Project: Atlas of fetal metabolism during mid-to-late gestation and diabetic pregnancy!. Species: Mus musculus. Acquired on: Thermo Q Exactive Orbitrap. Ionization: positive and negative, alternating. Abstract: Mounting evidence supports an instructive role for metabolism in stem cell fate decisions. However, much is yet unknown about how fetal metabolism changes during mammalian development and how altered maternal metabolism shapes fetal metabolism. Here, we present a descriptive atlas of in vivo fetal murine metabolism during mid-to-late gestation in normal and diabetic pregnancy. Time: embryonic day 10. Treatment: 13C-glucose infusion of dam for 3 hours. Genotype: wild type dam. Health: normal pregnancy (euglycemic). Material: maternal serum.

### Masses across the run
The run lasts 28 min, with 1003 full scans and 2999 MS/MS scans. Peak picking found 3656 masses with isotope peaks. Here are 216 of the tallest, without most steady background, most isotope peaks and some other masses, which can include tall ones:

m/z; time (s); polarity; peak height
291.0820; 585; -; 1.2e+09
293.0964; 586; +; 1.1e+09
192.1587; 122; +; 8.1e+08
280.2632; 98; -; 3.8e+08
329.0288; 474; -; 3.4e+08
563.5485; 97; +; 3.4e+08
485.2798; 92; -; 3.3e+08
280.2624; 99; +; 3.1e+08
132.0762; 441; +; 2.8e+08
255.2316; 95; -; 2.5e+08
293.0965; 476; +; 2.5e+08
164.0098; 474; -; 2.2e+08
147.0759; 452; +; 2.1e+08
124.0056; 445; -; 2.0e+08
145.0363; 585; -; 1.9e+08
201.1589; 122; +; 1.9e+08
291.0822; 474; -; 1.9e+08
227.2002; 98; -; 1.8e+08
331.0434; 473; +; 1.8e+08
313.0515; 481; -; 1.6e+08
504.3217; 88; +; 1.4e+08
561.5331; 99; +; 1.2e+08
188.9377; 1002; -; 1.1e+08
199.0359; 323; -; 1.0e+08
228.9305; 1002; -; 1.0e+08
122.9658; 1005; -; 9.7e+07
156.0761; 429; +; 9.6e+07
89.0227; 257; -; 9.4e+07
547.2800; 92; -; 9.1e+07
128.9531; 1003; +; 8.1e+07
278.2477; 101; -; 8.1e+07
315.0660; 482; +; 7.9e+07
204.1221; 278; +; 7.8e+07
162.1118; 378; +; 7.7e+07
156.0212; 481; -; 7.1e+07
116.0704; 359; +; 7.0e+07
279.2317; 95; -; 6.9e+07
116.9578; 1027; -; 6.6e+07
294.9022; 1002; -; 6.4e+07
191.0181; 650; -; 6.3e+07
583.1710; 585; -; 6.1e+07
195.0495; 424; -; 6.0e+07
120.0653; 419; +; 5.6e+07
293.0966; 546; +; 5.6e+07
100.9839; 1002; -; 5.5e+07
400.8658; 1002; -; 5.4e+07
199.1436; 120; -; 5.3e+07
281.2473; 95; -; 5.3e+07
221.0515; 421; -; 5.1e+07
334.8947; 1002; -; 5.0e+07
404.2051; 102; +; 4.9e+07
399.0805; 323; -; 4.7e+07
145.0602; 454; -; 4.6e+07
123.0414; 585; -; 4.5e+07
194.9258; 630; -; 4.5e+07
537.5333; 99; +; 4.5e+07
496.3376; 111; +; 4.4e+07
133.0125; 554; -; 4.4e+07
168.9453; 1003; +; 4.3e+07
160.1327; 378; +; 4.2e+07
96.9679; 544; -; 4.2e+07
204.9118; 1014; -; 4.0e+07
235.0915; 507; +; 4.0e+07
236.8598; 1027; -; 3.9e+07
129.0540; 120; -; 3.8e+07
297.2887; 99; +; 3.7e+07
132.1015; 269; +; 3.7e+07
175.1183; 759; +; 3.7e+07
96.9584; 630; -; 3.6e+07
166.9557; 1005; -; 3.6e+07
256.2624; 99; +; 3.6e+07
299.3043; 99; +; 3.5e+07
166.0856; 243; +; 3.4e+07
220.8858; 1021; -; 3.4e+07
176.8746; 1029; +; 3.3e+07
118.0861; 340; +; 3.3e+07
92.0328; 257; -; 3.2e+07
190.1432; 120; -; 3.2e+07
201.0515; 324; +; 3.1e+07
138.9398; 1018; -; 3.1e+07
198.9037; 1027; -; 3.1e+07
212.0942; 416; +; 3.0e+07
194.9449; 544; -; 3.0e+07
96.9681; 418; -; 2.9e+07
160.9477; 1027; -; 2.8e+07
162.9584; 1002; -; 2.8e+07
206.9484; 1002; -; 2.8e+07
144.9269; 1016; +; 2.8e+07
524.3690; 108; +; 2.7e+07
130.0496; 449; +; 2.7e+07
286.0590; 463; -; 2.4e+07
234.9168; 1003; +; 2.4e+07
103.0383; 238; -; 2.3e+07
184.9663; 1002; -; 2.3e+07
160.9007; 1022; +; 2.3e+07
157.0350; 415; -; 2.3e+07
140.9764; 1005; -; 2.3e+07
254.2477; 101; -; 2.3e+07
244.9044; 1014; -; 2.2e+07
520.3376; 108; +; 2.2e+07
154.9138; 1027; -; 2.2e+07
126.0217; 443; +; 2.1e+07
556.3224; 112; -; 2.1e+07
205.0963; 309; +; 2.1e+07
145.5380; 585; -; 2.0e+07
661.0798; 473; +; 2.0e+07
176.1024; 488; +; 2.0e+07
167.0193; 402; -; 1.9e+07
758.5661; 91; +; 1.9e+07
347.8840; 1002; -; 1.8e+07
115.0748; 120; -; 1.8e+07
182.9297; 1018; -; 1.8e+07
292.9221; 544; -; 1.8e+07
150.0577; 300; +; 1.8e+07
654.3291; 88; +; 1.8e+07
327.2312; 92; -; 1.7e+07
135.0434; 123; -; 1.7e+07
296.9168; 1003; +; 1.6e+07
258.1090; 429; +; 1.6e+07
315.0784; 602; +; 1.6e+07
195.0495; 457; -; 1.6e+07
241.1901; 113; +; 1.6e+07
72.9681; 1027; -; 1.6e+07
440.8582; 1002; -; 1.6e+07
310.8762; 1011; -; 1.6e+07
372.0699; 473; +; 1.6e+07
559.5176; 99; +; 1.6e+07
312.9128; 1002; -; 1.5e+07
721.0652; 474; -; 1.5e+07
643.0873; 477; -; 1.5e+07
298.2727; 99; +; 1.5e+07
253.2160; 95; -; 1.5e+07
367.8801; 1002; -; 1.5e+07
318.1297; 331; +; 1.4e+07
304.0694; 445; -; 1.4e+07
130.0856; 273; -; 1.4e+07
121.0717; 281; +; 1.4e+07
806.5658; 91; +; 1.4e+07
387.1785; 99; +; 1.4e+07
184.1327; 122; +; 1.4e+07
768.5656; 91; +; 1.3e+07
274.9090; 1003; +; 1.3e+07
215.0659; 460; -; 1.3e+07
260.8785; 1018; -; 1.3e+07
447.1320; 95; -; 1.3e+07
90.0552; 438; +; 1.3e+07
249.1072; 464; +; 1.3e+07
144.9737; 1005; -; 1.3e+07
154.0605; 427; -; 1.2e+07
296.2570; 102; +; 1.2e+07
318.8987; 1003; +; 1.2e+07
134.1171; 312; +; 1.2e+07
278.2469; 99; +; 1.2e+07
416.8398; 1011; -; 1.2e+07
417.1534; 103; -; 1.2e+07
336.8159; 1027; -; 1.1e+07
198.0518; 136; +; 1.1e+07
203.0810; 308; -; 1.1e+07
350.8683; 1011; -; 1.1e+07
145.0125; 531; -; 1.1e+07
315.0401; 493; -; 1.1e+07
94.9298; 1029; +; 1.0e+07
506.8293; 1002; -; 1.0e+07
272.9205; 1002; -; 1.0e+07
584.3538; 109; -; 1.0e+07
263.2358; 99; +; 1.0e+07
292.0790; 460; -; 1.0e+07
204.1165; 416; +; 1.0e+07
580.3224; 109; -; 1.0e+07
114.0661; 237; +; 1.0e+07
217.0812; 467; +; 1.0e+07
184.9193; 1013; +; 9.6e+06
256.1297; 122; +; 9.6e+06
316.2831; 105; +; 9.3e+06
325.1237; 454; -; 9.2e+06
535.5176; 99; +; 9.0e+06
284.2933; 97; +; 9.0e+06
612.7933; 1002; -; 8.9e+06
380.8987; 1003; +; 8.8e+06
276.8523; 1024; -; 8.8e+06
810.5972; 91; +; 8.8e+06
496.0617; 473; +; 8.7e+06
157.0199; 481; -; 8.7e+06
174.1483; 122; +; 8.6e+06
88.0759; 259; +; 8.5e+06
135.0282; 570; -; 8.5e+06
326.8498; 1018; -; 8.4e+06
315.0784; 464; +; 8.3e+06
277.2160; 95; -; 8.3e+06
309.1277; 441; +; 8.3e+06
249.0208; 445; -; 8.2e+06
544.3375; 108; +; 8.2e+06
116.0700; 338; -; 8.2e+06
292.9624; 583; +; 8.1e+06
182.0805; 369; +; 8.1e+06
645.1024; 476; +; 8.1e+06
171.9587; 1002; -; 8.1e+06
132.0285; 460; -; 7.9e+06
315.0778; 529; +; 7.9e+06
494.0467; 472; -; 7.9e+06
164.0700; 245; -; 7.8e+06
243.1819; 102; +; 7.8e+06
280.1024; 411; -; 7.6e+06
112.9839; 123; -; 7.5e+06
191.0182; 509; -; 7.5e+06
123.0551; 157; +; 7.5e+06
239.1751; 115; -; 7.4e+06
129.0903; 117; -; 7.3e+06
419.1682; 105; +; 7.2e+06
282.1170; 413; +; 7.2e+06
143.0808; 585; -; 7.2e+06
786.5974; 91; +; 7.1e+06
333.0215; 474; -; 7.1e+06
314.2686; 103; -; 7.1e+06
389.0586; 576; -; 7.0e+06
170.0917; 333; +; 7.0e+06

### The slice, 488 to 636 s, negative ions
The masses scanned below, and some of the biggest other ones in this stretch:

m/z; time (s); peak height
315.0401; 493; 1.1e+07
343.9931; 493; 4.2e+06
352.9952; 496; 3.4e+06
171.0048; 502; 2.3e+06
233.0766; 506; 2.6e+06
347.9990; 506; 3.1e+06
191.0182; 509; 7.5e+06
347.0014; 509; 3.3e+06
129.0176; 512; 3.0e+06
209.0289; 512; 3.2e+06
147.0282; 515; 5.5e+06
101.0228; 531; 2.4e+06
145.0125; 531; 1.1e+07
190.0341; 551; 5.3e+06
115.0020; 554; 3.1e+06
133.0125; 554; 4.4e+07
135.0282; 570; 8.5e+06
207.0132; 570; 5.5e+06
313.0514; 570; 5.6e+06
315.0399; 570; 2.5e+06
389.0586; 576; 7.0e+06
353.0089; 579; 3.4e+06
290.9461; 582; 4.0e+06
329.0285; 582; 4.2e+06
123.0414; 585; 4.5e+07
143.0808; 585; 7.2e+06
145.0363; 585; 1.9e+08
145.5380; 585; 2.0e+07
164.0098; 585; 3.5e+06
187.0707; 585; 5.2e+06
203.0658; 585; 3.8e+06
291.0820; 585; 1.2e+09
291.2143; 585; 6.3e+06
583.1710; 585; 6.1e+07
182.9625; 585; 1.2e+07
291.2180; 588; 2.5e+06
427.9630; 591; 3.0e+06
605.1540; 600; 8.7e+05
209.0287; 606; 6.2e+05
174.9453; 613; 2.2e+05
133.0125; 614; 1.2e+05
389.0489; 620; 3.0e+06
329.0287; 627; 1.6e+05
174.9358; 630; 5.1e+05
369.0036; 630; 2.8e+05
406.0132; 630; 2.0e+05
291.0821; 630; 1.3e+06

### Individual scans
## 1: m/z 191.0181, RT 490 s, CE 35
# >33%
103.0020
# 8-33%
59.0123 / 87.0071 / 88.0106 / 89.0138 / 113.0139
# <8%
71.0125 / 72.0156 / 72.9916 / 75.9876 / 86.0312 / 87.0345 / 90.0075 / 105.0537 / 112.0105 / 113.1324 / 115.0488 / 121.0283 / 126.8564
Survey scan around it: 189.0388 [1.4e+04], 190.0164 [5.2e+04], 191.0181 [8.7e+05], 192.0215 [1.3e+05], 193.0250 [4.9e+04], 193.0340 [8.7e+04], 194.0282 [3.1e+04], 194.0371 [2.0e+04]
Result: C6H7O7-; most likely C6H8O7 as [M-H]-. No structure assigned. Much of the strong signal is not assigned to this ion.

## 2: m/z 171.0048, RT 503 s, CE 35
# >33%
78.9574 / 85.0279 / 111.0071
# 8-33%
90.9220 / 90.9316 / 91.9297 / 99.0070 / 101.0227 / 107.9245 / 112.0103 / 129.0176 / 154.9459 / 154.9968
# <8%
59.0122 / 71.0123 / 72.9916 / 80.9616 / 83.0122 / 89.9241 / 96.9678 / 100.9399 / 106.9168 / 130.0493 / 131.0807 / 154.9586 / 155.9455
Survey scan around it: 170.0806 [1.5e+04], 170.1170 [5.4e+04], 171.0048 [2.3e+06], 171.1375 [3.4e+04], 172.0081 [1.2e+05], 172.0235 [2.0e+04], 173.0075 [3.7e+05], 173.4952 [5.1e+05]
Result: Composition C3H8O6P-; not identified further. This scan alone may not settle the call. Much of the strong signal is not assigned to this ion.

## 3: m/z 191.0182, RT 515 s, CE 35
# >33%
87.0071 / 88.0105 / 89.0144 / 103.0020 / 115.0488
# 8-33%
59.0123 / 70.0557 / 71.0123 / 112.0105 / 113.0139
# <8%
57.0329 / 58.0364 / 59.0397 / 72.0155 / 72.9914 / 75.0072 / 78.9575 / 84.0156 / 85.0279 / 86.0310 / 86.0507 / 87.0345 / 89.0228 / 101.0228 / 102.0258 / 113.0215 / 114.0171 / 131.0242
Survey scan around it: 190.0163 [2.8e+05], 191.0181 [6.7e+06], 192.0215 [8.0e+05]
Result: C6H7O7-; most likely C6H8O7 as [M-H]-. No structure assigned. Much of the strong signal is not assigned to this ion.

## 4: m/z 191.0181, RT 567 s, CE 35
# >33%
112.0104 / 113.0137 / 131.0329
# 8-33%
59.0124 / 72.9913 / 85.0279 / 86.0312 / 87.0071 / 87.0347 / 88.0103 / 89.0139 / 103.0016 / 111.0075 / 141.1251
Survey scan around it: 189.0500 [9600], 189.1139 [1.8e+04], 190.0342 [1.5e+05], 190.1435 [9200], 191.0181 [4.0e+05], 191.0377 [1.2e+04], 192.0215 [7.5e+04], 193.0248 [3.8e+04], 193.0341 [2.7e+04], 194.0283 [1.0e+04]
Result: Ion formula probably C6H7O7-. Much of the strong signal is not assigned to this ion.

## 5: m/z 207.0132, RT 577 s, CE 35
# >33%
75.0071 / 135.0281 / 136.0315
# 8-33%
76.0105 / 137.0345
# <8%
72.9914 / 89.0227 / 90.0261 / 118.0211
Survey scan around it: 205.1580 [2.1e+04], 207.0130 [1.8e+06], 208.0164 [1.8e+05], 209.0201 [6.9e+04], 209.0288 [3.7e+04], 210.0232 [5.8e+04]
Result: Ion formula probably C6H7O8-. Much of the strong signal is not assigned to this ion.

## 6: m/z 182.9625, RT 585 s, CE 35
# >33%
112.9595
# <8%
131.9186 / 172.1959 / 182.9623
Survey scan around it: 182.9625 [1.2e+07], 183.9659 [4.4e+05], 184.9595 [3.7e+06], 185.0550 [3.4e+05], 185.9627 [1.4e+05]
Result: Reads as inorganic or metal-containing ion. Estimated probability 0.65.

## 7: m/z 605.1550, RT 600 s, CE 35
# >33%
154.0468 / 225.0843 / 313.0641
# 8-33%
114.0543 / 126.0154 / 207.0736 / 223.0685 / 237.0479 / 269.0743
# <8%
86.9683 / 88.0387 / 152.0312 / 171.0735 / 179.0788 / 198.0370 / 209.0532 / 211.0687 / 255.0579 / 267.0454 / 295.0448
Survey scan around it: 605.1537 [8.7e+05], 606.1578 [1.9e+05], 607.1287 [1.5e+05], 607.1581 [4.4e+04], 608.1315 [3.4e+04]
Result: Ion formula probably C20H30N4NaO16-. Another ion of the same compound would help confirm this. Estimated probability 0.88.
Fragment ions: 114.0543: C3H9NNaO2- | 179.0788: C4H11N4O4- | 207.0736: C5H11N4O5- | 255.0579: C5H11N4O8-

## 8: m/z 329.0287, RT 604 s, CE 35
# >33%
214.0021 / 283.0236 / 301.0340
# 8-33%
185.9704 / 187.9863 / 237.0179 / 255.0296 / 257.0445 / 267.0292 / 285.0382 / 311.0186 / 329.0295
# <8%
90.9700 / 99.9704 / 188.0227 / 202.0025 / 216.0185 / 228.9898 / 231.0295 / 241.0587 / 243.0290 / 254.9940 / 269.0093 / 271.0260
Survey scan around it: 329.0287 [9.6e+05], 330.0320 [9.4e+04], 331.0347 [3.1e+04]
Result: Ion formula probably C16H9O8-. The call may need more than this one scan. Estimated probability 0.76.
Fragment ions: 231.0295: C12H7O5- loss of C4H2O3 | 243.0290: C13H7O5- loss of C3H2O3 | 257.0445: C14H9O5- loss of C2O3 | 301.0340: C15H9O7- loss of CO | 329.0295: C16H9O8- (precursor)

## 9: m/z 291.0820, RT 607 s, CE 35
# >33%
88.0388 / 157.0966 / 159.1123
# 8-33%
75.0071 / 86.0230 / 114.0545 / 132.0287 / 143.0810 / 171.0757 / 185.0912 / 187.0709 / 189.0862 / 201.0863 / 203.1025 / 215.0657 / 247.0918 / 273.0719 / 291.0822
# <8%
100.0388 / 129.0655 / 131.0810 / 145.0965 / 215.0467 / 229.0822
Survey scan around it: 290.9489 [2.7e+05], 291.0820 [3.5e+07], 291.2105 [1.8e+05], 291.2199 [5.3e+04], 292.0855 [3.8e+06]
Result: Composition C10H15N2O8-; not identified further.

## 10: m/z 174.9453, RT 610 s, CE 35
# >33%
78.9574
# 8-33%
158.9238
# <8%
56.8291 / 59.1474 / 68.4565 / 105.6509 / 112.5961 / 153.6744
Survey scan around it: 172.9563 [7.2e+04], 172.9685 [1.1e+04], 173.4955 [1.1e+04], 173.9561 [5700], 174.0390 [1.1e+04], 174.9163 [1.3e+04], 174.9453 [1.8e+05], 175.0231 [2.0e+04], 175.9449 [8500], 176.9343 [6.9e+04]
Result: Reads as inorganic or metal-containing ion. This scan alone may not settle the call. Estimated probability 0.78.

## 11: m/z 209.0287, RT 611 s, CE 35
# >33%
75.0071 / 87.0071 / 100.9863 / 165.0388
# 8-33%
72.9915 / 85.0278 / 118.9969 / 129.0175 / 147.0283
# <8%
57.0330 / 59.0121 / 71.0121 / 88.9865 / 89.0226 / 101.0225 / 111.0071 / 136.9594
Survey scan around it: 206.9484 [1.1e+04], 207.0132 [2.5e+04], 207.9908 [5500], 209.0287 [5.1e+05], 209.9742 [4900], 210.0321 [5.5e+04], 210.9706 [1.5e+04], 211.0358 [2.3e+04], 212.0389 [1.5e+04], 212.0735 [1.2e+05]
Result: C6H9O8-; most likely C6H10O8 as [M-H]-. No structure assigned. Much of the strong signal is not assigned to this ion.

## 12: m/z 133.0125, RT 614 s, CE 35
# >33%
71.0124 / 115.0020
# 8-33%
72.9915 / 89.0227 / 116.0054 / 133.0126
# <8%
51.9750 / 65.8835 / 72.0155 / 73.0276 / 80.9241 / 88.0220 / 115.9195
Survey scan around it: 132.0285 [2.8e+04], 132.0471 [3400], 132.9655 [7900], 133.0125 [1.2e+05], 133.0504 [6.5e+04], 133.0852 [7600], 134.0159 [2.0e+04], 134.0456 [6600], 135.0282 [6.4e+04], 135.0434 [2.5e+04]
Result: Precursor loses H2O to 115.0020, CO2 to 89.0227, C2H4O2 to 72.9915.

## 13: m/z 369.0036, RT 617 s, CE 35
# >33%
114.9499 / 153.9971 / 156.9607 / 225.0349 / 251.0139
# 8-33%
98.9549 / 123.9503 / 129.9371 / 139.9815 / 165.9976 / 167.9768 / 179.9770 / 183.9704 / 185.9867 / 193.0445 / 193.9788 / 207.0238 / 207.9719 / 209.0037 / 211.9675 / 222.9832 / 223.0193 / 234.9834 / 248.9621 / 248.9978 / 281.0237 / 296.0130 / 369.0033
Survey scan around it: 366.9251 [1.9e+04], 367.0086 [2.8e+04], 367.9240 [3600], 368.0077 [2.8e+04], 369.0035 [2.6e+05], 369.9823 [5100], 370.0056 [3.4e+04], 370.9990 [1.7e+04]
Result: Reads as inorganic or metal-containing ion. Estimated probability 0.80.

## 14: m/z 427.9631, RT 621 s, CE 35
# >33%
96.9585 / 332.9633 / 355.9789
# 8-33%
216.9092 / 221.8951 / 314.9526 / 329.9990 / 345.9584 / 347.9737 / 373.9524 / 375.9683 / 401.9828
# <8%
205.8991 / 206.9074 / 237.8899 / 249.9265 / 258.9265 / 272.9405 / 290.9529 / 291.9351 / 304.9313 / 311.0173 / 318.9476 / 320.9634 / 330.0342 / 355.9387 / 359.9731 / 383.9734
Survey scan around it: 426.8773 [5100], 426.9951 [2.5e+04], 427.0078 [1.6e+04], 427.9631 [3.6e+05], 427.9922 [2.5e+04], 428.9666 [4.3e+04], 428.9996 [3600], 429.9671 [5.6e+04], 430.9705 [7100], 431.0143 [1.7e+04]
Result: Reads as inorganic or metal-containing ion. Estimated probability 0.80.

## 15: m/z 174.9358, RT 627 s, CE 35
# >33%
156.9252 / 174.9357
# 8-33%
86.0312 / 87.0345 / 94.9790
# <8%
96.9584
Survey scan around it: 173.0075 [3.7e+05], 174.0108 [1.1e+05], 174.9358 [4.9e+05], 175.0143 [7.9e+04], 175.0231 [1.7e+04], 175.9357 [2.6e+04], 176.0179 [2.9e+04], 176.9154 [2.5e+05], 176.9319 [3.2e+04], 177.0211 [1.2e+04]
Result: Reads as inorganic or metal-containing ion. Estimated probability 0.80.

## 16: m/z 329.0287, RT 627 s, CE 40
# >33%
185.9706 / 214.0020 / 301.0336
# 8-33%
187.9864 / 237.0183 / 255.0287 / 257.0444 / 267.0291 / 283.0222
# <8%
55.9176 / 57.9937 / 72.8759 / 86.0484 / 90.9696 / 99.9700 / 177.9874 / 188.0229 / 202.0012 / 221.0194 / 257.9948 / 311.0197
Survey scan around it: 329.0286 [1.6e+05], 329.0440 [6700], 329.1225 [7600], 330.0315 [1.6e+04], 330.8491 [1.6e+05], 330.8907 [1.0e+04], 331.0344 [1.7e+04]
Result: Ion formula probably C16H9O8-. The call may need more than this one scan. Much of the strong signal is not assigned to this ion.

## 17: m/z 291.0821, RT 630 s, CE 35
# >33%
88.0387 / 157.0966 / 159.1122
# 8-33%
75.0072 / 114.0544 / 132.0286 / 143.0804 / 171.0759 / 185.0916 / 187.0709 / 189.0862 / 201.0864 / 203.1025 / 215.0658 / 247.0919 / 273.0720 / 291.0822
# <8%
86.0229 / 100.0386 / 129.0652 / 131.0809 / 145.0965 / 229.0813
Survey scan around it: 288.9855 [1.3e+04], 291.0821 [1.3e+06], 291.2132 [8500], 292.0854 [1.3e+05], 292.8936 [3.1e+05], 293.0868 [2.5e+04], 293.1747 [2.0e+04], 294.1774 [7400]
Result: [M-H]- of C10H16N2O8: EDTA, O=C(O)CN(CCN(CC(=O)O)CC(=O)O)CC(=O)O.

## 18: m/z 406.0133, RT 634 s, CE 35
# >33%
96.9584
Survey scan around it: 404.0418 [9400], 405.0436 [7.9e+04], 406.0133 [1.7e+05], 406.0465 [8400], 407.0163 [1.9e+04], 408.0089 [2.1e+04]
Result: Reads as inorganic or metal-containing ion. Estimated probability 0.80.

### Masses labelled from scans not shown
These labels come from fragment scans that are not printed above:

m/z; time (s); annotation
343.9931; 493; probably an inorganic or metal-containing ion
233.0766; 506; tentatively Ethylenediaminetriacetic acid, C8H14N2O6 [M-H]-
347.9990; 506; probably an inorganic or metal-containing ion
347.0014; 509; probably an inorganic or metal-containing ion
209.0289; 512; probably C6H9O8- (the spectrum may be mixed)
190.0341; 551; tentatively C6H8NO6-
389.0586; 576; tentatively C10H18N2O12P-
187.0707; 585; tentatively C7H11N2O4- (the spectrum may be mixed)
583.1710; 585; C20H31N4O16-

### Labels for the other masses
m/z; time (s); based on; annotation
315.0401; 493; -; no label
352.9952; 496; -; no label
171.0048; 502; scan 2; probably C3H8O6P- (the spectrum may be mixed)
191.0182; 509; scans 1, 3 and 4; probably C6H8O7 [M-H]- (the spectrum may be mixed)
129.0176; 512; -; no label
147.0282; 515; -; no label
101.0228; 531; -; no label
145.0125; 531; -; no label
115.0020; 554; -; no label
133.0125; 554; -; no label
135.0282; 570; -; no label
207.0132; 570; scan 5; tentatively C6H7O8- (the spectrum may be mixed)
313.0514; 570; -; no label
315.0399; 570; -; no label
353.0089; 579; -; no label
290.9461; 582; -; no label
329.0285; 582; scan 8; tentatively C16H9O8-
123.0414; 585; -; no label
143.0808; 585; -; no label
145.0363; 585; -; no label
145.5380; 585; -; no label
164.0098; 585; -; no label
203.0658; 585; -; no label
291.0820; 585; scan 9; probably C10H15N2O8-
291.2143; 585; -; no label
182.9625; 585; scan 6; probably an inorganic or metal-containing ion
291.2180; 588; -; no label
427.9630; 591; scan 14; probably an inorganic or metal-containing ion
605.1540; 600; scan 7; tentatively C20H30N4NaO16-
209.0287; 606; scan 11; probably C6H10O8 [M-H]- (the spectrum may be mixed)
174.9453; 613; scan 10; probably an inorganic or metal-containing ion
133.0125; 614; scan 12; no label
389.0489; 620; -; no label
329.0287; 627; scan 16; tentatively C16H9O8- (the spectrum may be mixed)
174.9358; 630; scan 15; probably an inorganic or metal-containing ion
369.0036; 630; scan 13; probably an inorganic or metal-containing ion
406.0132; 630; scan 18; probably an inorganic or metal-containing ion
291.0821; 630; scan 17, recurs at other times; likely EDTA, C10H16N2O8 [M-H]-, usually a lab contaminant (perhaps background, or a peak's tail)